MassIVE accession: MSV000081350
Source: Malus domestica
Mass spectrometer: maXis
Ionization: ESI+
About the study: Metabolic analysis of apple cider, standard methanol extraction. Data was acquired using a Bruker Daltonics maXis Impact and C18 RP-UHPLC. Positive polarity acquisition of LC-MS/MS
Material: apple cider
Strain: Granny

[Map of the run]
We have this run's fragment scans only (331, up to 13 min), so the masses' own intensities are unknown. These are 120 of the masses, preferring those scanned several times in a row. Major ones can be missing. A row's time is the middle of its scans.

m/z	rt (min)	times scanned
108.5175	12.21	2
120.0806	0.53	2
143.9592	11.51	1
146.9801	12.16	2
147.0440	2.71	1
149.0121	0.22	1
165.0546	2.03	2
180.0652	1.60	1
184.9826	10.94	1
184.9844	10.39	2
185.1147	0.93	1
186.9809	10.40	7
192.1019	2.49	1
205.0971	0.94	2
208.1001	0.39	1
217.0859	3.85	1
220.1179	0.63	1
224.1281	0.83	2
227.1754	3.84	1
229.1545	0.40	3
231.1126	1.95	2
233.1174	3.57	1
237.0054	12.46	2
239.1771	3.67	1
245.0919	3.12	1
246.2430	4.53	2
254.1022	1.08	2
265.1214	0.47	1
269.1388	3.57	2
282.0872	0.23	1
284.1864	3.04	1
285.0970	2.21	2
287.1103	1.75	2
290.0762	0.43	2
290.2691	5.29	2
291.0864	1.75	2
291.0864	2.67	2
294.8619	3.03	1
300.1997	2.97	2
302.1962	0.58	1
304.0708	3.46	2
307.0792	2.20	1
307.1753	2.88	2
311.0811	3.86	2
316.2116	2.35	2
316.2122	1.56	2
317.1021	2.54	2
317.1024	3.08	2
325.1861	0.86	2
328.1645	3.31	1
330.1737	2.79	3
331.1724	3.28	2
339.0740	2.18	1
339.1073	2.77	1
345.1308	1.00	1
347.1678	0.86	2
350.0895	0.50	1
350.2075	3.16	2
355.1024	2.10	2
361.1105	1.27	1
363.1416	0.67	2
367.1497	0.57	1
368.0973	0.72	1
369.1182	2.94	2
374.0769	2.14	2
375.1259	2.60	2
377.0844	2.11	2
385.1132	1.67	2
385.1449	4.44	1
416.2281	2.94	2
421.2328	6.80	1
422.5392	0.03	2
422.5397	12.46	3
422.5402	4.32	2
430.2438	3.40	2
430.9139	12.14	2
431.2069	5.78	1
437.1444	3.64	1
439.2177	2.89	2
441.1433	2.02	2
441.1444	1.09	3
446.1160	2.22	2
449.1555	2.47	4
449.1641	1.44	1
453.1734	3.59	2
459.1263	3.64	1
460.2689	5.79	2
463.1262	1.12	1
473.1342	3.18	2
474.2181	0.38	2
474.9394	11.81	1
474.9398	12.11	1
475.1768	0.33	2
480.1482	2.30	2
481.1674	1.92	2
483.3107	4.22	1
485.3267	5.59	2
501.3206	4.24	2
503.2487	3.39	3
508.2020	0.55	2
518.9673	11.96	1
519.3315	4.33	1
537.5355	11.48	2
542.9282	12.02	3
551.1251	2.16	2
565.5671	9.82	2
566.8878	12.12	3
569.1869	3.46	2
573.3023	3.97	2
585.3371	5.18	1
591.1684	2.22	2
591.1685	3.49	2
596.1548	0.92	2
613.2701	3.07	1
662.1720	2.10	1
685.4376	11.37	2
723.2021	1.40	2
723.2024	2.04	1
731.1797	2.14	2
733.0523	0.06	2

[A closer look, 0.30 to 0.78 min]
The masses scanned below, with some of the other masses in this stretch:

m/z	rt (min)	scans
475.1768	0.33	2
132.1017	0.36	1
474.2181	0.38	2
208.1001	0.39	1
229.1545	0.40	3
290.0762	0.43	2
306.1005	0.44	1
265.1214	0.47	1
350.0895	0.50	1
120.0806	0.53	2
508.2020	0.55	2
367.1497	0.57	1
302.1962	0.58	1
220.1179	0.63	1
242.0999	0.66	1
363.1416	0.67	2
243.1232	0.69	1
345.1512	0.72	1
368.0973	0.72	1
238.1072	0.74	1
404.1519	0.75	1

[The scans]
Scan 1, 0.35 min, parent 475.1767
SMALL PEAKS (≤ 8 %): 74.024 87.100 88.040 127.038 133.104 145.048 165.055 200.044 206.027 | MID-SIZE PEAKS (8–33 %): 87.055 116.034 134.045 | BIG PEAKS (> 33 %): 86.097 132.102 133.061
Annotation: By mass alone: 132.102 C6H14NO2+, 87.055 C3H7N2O+, 86.097 C5H12N+. Possible markers: 86.097 (leucine or isoleucine immonium).

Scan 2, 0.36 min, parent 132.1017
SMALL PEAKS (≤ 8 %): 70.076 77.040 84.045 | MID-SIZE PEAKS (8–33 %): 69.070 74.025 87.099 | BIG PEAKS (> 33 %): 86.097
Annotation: [M+H]+ of C6H13NO2; probably Isoleucine, CCC(C)C(N)C(=O)O or a near isomer. (p = 0.82). Likely class: Carboxylic acids and derivatives.
Peak assignments: 86.097 C5H12N+ | 69.070 C5H9+

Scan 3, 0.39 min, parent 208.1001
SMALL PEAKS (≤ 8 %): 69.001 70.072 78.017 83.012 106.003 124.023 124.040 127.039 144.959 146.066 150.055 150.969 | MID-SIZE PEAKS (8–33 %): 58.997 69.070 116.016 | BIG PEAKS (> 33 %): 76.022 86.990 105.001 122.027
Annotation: [M+H]+ of C8H17NO3S, probably Felinine, CC(C)(CCO)SCC(N)C(=O)O. (p = 0.72).
Structure candidates for C8H17NO3S [M+H]+, most likely first: Felinine, CC(C)(CCO)SCC(N)C(=O)O: 0.72 | 3-sulfanylpentan-1-ol-cysteine, CCC(CCO)SCC(N)C(=O)O: 0.04 | S-(4-hydroxy-3-methylbutan-2-yl)-cysteine, CC(CO)C(C)SCC(N)C(=O)O: 0.04 | none of these: 0.20
Peak assignments: 122.027 C3H8NO2S+ | 105.001 C3H5O2S+ | 86.990 C3H3OS+ | 83.012 C4H3O2+ | 76.022 C2H6NS+ | 69.070 C5H9+

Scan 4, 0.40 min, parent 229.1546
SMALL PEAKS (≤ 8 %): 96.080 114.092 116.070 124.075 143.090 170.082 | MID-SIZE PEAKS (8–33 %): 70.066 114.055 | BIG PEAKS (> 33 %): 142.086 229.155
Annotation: [M]+ of C11H21N2O3; best candidate, uncertain: Tmap, CC(C(=O)N1CCCC1C(=O)[O-])[N+](C)(C)C. (p = 0.69).
Structure candidates, most likely first: Tmap, CC(C(=O)N1CCCC1C(=O)[O-])[N+](C)(C)C as [M]+: 0.69 | C[N+](C)(C)CCC(=O)N1CCCC1C(=O)O as [M]+ (in silico): 0.03 | none of these: 0.28
Peak assignments: 229.155 C11H21N2O3+ precursor | 142.086 C7H12NO2+ | 124.075 C7H10NO+ | 114.055 C5H8NO2+ | 96.080 C6H10N+ | 70.066 C4H8N+

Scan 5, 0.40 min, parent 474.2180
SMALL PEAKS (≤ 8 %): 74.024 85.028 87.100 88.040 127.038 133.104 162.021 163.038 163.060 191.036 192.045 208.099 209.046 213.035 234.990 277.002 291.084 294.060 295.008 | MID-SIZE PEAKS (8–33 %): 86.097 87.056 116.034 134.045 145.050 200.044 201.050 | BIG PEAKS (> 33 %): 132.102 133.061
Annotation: By mass alone: 145.050 C6H9O4+, 132.102 C6H14NO2+, 116.034 C4H6NO3+, 86.097 C5H12N+. Possible markers: 86.097 (leucine or isoleucine immonium).

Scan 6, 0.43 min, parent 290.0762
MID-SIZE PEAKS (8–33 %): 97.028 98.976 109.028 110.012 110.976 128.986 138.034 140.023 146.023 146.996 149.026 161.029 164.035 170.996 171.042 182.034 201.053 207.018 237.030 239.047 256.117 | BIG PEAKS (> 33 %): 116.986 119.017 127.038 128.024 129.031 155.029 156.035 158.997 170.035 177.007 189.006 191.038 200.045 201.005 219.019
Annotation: Likely calcium adduct ion: CaC6H20NO9+. (p = 0.55)

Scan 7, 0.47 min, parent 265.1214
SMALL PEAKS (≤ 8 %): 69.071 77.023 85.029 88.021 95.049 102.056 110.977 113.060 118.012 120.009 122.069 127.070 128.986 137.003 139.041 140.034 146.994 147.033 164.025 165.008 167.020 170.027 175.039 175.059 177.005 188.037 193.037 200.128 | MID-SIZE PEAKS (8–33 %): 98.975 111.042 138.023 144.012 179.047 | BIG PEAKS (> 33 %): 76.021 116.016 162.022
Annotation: Tentative composition C10H21N2O4S+. (p = 0.65).
Structure candidates for C10H20N2O4S [M+H]+, most likely first: 3-methylbutanol-cysteinylglycinezwitterion, CC(C)(CCO)SCC(N)C(=O)NCC(=O)O: 0.15 | none of these: 0.85
Peak assignments: 200.128 C10H18NO3+ | 179.047 C5H11N2O3S+ | 170.027 C7H8NO2S+ | 162.022 C5H8NO3S+ | 144.012 C5H6NO2S+ | 116.016 C4H6NOS+ | 113.060 C6H9O2+ | 98.975 H3O4S+ | 95.049 C6H7O+ | 88.021 C3H6NS+ | 85.029 C4H5O2+ | 76.021 C2H6NS+

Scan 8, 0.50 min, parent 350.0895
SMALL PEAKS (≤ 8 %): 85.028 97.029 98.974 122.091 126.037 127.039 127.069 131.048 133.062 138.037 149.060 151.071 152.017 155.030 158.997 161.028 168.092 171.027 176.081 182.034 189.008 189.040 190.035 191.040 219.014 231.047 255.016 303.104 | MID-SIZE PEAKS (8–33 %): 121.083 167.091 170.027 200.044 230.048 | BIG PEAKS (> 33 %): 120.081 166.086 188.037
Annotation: Tentative composition C13H20NO8S+. A better scan would help confirm this. (p = 0.71).
Peak assignments: 230.048 C9H12NO4S+ | 190.035 C6H8NO6+ | 188.037 C7H10NO3S+ | 170.027 C7H8NO2S+ | 166.086 C9H12NO2+ | 149.060 C9H9O2+ | 131.048 C9H7O+ | 127.039 C6H7O3+ | 126.037 C6H8NS+ | 120.081 C8H10N+ | 97.029 C5H5O2+ | 85.028 C4H5O2+

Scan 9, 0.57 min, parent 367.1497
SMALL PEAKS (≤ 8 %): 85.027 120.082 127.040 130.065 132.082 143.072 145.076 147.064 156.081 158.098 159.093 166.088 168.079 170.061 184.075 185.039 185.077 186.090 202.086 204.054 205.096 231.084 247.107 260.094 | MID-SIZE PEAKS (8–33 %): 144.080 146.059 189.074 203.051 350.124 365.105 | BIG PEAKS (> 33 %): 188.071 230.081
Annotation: Likely formula C17H22N2O7 ([M+H]+, ion C17H23N2O7+). (p = 0.97).
Structure candidates for C17H22N2O7 [M+H]+, most likely first: Tryptophan 2-C-mannoside, NC(Cc1c(C2OC(CO)C(O)C(O)C2O)[nH]c2ccccc12)C(=O)O: 0.29 | 1-beta-D-Glucopyranosyl-L-tryptophan, NC(Cc1cn(C2OC(CO)C(O)C(O)C2O)c2ccccc12)C(=O)O: 0.09 | NC(Cc1c[nH]c2ccccc12)C(=O)OC1C(O)OC(CO)C(O)C1O: 0.04 | none of these: 0.58
Peak assignments: 350.124 C17H20NO7+ | 230.081 C13H12NO3+ | 188.071 C11H10NO2+ | 170.061 C11H8NO+ | 156.081 C11H10N+ | 146.059 C9H8NO+ | 144.080 C10H10N+

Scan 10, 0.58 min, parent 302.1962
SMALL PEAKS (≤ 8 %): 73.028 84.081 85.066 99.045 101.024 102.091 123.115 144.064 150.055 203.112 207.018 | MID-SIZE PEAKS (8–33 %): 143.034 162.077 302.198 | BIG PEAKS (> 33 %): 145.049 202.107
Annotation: [M+H]+ of C15H27NO5, probably CC1(C)CC(O)CC(C)(C)N1CCOC(=O)CCC(=O)O. (p = 0.72).
Structure candidates for C15H27NO5 [M+H]+, most likely first: CC1(C)CC(O)CC(C)(C)N1CCOC(=O)CCC(=O)O: 0.72 | none of these: 0.28
Peak assignments: 302.198 C15H28NO5+ precursor | 202.107 C9H16NO4+ | 162.077 C6H12NO4+ | 145.049 C6H9O4+ | 143.034 C6H7O4+ | 102.091 C5H12NO+ | 101.024 C4H5O3+ | 99.045 C5H7O2+ | 85.066 C5H9O+ | 84.081 C5H10N+ tetrahydropyridinium (piperidine type)

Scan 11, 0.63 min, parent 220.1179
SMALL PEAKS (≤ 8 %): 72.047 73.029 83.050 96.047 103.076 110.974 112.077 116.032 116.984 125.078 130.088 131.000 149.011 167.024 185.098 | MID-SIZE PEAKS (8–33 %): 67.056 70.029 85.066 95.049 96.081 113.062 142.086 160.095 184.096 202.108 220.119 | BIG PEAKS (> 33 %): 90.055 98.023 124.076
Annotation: Formula C9H17NO5, ion [M+H]+. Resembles pantothenic acid (CC(C)(CO)C(O)C(=O)NCCC(=O)O) but not peak for peak; possibly an isomer. Class: Organic oxygen compounds > Organooxygen compounds.
Peak assignments: 220.119 C9H18NO5+ precursor | 202.108 C9H16NO4+ | 184.096 C9H14NO3+ | 142.086 C7H12NO2+ | 124.076 C7H10NO+ | 103.076 C5H11O2+ | 98.023 C4H4NO2+ | 96.081 C6H10N+ | 95.049 C6H7O+ | 90.055 C3H8NO2+ | 85.066 C5H9O+ | 83.050 C5H7O+ | 70.029 C3H4NO+

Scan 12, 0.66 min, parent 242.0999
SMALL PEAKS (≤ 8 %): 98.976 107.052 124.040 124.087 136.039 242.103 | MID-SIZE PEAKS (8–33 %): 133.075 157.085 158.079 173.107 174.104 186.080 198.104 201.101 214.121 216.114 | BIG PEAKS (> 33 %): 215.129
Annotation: Appears at about the same time as scan 11, and together they fit one molecule, C9H17NO5, as [M+H]+ there and [M+Na]+ here. The ion is then C9H17NNaO5+.

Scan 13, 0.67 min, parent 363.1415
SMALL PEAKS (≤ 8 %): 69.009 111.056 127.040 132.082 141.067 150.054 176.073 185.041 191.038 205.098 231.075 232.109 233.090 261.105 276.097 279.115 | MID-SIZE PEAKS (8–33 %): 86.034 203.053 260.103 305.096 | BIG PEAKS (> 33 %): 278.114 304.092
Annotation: No annotation.

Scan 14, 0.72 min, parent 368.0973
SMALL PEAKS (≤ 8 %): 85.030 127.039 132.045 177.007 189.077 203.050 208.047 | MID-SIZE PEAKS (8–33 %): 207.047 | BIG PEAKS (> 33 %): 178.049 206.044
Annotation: Likely formula C16H17NO9 ([M+H]+, ion C16H18NO9+). (p = 0.99).
Structure candidates for C16H17NO9 [M+H]+, most likely first: Xanthurenate-8-O-glucoside, O=C(O)c1cc(O)c2cccc(OC3OC(CO)C(O)C(O)C3O)c2n1: 0.19 | O=C(O)c1cc(OC2OC(CO)C(O)C(O)C2O)c2cccc(O)c2n1: 0.03 | none of these: 0.78
Peak assignments: 206.044 C10H8NO4+ | 178.049 C9H8NO3+

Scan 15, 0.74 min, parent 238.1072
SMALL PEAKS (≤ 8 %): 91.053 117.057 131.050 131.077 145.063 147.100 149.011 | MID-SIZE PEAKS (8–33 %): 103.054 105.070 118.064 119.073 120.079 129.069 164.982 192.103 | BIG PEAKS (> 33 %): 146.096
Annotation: Likely formula C12H15NO4 ([M+H]+, ion C12H16NO4+). (p = 0.99). Likely class: Carboxylic acids and derivatives.
Structure candidates for C12H15NO4 [M+H]+, most likely first: 1-carboxyethylphenylalanine, CC(NC(Cc1ccccc1)C(=O)O)C(=O)O: 0.30 | none of these: 0.70
Peak assignments: 146.096 C10H12N+ | 131.050 C9H7O+ | 129.069 C10H9+ | 119.073 C8H9N+• | 105.070 C8H9+ | 103.054 C8H7+ | 91.053 C7H7+

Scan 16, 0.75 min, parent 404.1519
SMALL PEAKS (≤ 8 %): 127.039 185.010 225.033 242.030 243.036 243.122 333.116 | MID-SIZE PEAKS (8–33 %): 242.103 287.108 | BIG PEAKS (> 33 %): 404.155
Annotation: Tentative composition C15H27NNaO10+. A better scan would help confirm this.

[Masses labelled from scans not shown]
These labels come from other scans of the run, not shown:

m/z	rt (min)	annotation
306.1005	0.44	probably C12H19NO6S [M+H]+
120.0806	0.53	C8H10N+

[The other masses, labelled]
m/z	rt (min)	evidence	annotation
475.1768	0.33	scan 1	unassigned
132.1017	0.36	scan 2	likely Isoleucine or an isomer, C6H13NO2 [M+H]+
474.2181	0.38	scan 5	unassigned
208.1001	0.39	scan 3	likely Felinine, C8H17NO3S [M+H]+
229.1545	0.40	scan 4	tentatively Tmap, C11H21N2O3 [M]+
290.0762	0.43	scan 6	probably a calcium adduct ion
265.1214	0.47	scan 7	tentatively C10H21N2O4S+
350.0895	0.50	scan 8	tentatively C13H20NO8S+
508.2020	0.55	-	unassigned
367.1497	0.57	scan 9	probably C17H22N2O7 [M+H]+
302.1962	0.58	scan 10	likely CC1(C)CC(O)CC(C)(C)N1CCOC(=O)CCC(=O)O, C15H27NO5 [M+H]+, usually a lab contaminant
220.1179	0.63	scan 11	tentatively pantothenic acid or an isomer, C9H17NO5 [M+H]+
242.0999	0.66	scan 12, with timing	probably [M+Na]+ of the molecule that gives 220.1179 (tentatively pantothenic acid or an isomer)
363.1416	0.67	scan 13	unassigned
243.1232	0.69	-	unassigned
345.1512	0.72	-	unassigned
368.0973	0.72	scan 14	probably C16H17NO9 [M+H]+
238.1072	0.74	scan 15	probably C12H15NO4 [M+H]+
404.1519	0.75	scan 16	tentatively C15H27NNaO10+

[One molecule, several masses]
- At 0.63 min, 2 masses probably come from one molecule, tentatively pantothenic acid or an isomer (C9H17NO5): 220.1179 [M+H]+ and 242.0999 [M+Na]+.